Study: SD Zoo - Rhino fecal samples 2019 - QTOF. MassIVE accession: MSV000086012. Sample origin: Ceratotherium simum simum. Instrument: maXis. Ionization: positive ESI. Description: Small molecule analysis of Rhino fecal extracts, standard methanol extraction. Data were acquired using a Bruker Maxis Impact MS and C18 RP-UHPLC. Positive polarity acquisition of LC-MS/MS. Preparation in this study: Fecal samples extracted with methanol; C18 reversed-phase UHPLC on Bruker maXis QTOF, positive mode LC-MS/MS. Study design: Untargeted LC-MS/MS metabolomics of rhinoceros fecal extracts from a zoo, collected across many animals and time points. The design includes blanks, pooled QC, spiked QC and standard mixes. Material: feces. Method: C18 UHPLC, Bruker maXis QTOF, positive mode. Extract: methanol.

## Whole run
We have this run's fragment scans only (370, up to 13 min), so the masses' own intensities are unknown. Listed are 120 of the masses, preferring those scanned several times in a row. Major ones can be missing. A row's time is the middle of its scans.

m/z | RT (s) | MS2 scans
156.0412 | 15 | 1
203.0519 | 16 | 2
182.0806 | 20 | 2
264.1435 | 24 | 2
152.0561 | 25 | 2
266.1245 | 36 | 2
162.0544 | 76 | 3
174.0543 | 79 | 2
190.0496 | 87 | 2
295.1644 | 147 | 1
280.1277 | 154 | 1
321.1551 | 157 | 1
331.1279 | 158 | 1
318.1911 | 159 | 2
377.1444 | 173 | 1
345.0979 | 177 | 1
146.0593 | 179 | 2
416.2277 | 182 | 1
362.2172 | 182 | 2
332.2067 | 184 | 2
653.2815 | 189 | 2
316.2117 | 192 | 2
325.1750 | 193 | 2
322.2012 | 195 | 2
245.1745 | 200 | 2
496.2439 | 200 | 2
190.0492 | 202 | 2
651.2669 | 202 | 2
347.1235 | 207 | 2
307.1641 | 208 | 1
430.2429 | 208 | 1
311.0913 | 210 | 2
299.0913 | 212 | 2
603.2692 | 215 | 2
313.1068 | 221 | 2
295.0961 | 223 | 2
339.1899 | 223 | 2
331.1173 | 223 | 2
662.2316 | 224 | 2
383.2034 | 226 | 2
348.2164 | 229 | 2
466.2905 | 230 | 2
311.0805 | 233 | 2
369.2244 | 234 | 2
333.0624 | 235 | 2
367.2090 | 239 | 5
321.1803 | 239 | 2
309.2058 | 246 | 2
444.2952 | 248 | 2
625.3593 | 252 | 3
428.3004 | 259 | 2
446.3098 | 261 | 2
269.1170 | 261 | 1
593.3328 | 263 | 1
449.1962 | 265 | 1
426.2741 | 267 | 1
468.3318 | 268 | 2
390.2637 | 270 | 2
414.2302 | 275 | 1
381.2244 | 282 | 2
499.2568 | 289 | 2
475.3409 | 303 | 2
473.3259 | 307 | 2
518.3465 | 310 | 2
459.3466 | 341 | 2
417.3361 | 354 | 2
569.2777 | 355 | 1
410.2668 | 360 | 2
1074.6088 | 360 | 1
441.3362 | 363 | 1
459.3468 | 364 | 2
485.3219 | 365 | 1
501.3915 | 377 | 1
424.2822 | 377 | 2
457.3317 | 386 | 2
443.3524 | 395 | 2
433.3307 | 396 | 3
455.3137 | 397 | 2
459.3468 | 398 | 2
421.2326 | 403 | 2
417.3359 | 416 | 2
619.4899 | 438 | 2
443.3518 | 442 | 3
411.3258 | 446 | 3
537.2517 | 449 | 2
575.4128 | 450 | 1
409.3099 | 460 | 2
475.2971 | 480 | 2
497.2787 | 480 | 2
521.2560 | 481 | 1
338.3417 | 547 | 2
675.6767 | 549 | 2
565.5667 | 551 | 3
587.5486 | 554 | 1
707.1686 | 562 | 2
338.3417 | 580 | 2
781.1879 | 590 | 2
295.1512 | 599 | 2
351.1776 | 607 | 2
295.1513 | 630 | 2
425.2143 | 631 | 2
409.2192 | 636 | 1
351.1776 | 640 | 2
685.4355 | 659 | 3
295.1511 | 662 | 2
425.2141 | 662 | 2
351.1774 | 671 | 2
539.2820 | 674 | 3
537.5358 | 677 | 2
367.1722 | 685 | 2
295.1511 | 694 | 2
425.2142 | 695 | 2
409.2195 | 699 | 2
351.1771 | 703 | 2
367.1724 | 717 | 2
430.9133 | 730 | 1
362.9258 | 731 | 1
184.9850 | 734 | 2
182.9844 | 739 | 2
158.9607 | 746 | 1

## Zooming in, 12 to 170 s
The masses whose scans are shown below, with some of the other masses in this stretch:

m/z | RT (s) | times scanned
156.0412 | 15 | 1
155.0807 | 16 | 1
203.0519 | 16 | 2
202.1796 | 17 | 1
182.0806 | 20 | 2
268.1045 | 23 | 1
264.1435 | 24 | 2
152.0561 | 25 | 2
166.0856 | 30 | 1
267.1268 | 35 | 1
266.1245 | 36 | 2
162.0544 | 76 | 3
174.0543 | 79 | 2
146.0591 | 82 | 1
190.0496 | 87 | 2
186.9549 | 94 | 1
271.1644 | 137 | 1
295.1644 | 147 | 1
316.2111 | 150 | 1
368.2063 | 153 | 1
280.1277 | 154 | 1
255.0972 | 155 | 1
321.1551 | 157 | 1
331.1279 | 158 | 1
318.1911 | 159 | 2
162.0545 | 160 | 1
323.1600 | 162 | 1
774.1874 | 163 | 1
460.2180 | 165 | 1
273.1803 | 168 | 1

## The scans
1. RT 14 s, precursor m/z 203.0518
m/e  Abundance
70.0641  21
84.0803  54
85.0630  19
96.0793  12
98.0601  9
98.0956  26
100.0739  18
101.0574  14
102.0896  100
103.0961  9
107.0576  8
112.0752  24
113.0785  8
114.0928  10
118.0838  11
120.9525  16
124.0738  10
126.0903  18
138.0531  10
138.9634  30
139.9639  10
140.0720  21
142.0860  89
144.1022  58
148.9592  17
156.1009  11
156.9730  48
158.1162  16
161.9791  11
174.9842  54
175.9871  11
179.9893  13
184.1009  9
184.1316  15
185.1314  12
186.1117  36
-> Formula: undetermined. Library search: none.

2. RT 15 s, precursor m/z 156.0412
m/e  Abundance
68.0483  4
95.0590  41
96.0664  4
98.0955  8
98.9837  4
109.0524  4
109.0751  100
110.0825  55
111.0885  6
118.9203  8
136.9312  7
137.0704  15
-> Formula: undetermined. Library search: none.

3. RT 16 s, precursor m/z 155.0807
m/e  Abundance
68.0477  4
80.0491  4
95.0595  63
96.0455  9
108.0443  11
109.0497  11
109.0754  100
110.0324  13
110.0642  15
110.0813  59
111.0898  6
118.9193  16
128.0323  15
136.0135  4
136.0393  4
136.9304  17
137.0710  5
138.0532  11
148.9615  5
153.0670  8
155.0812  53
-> C7H11N2O2+; most likely C7H10N2O2 as [M+H]+. No structure assigned. A better scan would help confirm this. Estimated probability 0.80.
Annotated peaks:
155.0812: C7H11N2O2+ (precursor)
138.0532: C7H8NO2+ loss of NH3
137.0710: C7H9N2O+ loss of H2O
109.0754: C6H9N2+ loss of CH2O2
108.0443: C6H6NO+ loss of CH5NO
95.0595: C5H7N2+ loss of C2H4O2
80.0491: C5H6N+ loss of C2H5NO2
Possible structures for C7H10N2O2 [M+H]+ (probability):
3-(3-methylimidazol-4-yl)propanoic acid, Cn1cncc1CCC(=O)O 0.14
none of these 0.86

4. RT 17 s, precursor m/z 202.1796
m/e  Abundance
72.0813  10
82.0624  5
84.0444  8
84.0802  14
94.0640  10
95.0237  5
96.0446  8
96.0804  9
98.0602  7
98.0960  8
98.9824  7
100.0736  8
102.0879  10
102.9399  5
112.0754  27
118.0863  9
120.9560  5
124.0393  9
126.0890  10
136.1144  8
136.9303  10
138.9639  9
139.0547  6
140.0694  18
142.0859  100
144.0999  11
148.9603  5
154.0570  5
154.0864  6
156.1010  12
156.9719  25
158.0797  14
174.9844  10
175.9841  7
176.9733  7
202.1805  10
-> The ion is C11H24NO2+. Much of the strong signal is not assigned to this ion.

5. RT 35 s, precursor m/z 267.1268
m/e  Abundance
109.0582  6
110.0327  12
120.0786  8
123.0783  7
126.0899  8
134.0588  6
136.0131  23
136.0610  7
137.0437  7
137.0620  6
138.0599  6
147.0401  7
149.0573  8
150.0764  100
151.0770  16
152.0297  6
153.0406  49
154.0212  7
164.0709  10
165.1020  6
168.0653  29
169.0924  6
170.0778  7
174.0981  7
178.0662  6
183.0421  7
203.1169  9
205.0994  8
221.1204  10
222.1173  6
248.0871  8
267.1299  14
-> Best ion formula, uncertain: C11H16N5O3+. The selected precursor is its M+1 isotope peak. Estimated probability 0.76.

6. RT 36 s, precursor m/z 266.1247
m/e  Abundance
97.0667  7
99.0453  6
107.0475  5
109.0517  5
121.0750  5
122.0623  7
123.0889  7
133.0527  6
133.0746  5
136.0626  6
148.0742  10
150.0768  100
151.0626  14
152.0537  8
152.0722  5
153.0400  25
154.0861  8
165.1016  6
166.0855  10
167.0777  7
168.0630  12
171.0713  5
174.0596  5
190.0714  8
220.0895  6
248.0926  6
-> C11H16N5O3+; most likely C11H15N5O3 as [M+H]+. No structure assigned. Estimated probability 0.82. Class: Purine nucleosides.
Annotated peaks:
190.0714: C8H8N5O+ loss of C3H8O2
168.0630: C6H8N4O2+•
166.0855: C9H12NO2+ loss of C2H4N4O
165.1016: C9H13N2O+ loss of C2H3N3O2
154.0861: C8H12NO2+ loss of C3H4N4O
153.0400: C5H5N4O2+ loss of C6H11NO
151.0626: C8H9NO2+•
150.0768: C6H8N5+ loss of C5H8O3
148.0742: C9H10NO+ loss of C2H6N4O2
133.0746: C8H9N2+ loss of C3H7N3O3
121.0750: C7H9N2+ loss of C4H7N3O3
107.0475: C7H7O+ loss of C4H9N5O2

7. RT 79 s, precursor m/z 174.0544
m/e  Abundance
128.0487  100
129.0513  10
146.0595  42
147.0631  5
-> Tentatively 2-quinolinecarboxylic acid, O=C(O)c1ccc2ccccc2n1 (C10H7NO2, [M+H]+). Estimated probability 0.64.
Annotated peaks:
146.0595: C9H8NO+ loss of CO
128.0487: C9H6N+ loss of CH2O2
Possible structures for C10H7NO2 [M+H]+ (probability):
2-quinolinecarboxylic acid, O=C(O)c1ccc2ccccc2n1 0.64
none of these 0.36

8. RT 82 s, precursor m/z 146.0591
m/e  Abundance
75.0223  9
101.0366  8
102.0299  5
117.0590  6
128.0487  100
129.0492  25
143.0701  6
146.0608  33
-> The ion is C9H8NO+. A better scan would help confirm this. Estimated probability 0.91.
Annotated peaks:
146.0608: C9H8NO+ (precursor)
128.0487: C9H6N+ loss of H2O

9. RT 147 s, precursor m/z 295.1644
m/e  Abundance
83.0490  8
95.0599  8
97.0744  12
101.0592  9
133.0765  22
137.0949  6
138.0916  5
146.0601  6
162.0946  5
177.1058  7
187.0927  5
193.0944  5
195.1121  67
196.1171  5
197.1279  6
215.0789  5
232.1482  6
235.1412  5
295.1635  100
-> Low-mass fragments fit 95.0599 C5H7N2+, 83.0490 C5H7O+. Formula: undetermined. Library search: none.

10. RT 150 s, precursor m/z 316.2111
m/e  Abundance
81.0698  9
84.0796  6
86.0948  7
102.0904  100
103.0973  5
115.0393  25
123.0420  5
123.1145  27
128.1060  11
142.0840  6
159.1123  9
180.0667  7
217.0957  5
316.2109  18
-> Best ion formula, uncertain: C16H30NO5+. The call may need more than this one scan. Estimated probability 0.82.
Annotated peaks:
316.2109: C16H30NO5+ (precursor)
128.1060: C7H14NO+ loss of C9H16O4
102.0904: C5H12NO+
84.0796: C5H10N+
81.0698: C6H9+

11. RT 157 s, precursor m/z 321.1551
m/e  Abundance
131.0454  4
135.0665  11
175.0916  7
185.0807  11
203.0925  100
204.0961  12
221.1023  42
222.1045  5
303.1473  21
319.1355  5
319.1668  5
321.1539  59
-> Best ion formula, uncertain: C15H21N4O4+. Another ion of the same compound would help confirm this. Estimated probability 0.87.
Annotated peaks:
321.1539: C15H21N4O4+ (precursor)
221.1023: C10H13N4O2+ loss of C5H8O2
135.0665: C6H7N4+ loss of C9H14O4

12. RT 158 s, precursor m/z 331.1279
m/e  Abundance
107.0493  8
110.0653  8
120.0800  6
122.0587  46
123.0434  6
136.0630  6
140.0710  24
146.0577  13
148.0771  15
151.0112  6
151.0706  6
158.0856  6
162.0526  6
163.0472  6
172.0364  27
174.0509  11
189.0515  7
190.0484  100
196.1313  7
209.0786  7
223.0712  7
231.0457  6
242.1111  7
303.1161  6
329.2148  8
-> Best ion formula, uncertain: C17H19N2O5+. Estimated probability 0.51.
Annotated peaks:
223.0712: C10H11N2O4+ loss of C7H8O
209.0786: C11H13O4+ loss of C6H6N2O
190.0484: C10H8NO3+ loss of C7H11NO2
172.0364: C7H8O5+•
151.0706: C4H11N2O4+ loss of C13H8O
123.0434: C7H7O2+
122.0587: C7H8NO+
120.0800: C8H10N+
107.0493: C7H7O+

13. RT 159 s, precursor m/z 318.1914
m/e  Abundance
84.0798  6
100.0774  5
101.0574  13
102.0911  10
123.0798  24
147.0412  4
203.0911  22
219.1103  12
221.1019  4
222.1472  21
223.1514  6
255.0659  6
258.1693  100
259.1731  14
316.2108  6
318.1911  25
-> Best ion formula, uncertain: C15H28NO6+. Estimated probability 0.79.
Annotated peaks:
318.1911: C15H28NO6+ (precursor)
258.1693: C13H24NO4+ loss of C2H4O2
222.1472: C13H20NO2+
203.0911: C9H15O5+ loss of C6H13NO
123.0798: C8H11O+ loss of C7H17NO5
102.0911: C5H12NO+
84.0798: C5H10N+

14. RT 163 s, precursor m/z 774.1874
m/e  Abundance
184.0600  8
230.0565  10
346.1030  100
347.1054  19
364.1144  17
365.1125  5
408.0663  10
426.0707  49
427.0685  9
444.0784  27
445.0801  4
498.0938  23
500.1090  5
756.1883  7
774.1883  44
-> Tentatively CC(OP(=O)(O)OCC(O)C(O)C(O)Cn1c2cc(=O)ccc-2cc2c(O)nc(O)nc21)C(=O)NC(CCC(=O)NC(CCC(=O)O)C(=O)O)C(=O)O (C29H36N5O18P, [M+H]+). Estimated probability 0.55.
Possible structures for C29H36N5O18P [M+H]+ (probability):
CC(OP(=O)(O)OCC(O)C(O)C(O)Cn1c2cc(=O)ccc-2cc2c(O)nc(O)nc21)C(=O)NC(CCC(=O)NC(CCC(=O)O)C(=O)O)C(=O)O 0.55
none of these 0.45

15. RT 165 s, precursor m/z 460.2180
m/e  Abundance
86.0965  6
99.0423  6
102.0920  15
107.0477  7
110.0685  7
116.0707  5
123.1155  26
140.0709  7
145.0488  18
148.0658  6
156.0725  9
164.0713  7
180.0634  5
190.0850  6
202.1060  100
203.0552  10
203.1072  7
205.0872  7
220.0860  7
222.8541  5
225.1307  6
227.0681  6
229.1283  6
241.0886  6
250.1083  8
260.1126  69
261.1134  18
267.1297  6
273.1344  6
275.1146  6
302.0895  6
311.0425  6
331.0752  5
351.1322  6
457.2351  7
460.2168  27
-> Best ion formula, uncertain: C21H34NO10+. Estimated probability 0.58.
Annotated peaks:
460.2168: C21H34NO10+ (precursor)
260.1126: C11H18NO6+
227.0681: C14H11O3+
225.1307: C9H21O6+
203.0552: C11H9NO3+•
202.1060: C9H16NO4+
190.0850: C11H12NO2+
180.0634: C9H10NO3+
145.0488: C6H9O4+
123.1155: C9H15+
116.0707: C5H10NO2+
107.0477: C7H7O+
86.0965: C5H12N+
Possible structures for C21H33NO10 [M+H]+ (probability):
CC1(C)CC(OC(=O)CCC(=O)O)CC(C)(C)N1CCOC(=O)CCC(=O)OCC(=O)O (in silico) 0.11
none of these 0.89

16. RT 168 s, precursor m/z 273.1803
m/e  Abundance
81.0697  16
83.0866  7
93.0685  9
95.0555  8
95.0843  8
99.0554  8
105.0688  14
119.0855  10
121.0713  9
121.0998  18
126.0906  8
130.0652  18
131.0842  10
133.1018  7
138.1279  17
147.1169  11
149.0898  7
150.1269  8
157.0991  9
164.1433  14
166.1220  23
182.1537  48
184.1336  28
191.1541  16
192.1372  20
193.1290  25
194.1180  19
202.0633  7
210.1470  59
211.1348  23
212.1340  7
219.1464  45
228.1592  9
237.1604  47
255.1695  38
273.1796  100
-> Best ion formula, uncertain: C13H25N2O4+. Estimated probability 0.74.
Annotated peaks:
273.1796: C13H25N2O4+ (precursor)
255.1695: C13H23N2O3+ loss of H2O
228.1592: C12H22NO3+ loss of CH3NO
219.1464: C13H19N2O+ loss of 3 H2O
210.1470: C12H20NO2+ loss of CH5NO2
192.1372: C12H18NO+
191.1541: C12H19N2+
182.1537: C11H20NO+ loss of C2H5NO3
166.1220: C10H16NO+ loss of C3H9NO3
164.1433: C11H18N+ loss of C2H7NO4
150.1269: C10H16N+ loss of C3H9NO4
147.1169: C11H15+
131.0842: C10H11+
130.0652: C9H8N+
126.0906: C7H12NO+ loss of C6H13NO3
121.0998: C9H13+ loss of C4H12N2O4
119.0855: C9H11+
105.0688: C8H9+
99.0554: C4H7N2O+ loss of C9H18O3
95.0843: C7H11+ loss of C6H14N2O4
93.0685: C7H9+ loss of C6H16N2O4
81.0697: C6H9+ loss of C7H16N2O4

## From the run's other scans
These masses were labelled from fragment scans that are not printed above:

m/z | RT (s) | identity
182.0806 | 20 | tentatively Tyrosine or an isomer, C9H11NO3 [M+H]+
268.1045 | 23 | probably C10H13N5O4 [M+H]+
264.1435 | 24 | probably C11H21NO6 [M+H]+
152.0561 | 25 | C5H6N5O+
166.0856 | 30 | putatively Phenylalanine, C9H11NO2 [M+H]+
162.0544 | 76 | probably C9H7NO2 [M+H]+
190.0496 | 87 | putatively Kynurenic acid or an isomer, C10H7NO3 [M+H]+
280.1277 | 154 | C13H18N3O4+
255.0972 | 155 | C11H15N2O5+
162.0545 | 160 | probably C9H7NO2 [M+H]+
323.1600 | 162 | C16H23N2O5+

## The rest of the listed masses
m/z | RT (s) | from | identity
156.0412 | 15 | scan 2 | unknown
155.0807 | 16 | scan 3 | probably C7H10N2O2 [M+H]+
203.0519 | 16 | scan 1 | unknown
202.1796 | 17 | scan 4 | probably C11H24NO2+ (the spectrum may be mixed)
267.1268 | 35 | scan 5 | perhaps an isotope peak of C11H16N5O3+
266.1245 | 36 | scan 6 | probably C11H15N5O3 [M+H]+
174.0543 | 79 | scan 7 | tentatively 2-quinolinecarboxylic acid, C10H7NO2 [M+H]+
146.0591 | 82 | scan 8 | probably C9H8NO+
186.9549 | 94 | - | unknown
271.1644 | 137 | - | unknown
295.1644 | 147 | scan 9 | unknown
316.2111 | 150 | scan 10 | tentatively C16H30NO5+
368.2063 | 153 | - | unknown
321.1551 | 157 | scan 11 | tentatively C15H21N4O4+
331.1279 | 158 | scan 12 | tentatively C17H19N2O5+
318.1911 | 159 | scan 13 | tentatively C15H28NO6+
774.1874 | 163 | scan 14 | tentatively CC(OP(=O)(O)OCC(O)C(O)C(O)Cn1c2cc(=O)ccc-2cc2c(O)nc(O)nc21)C(=O)NC(CCC(=O)NC(CCC(=O)O)C(=O)O)C(=O)O, C29H36N5O18P [M+H]+
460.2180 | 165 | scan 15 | tentatively C21H34NO10+
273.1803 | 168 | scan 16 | tentatively C13H25N2O4+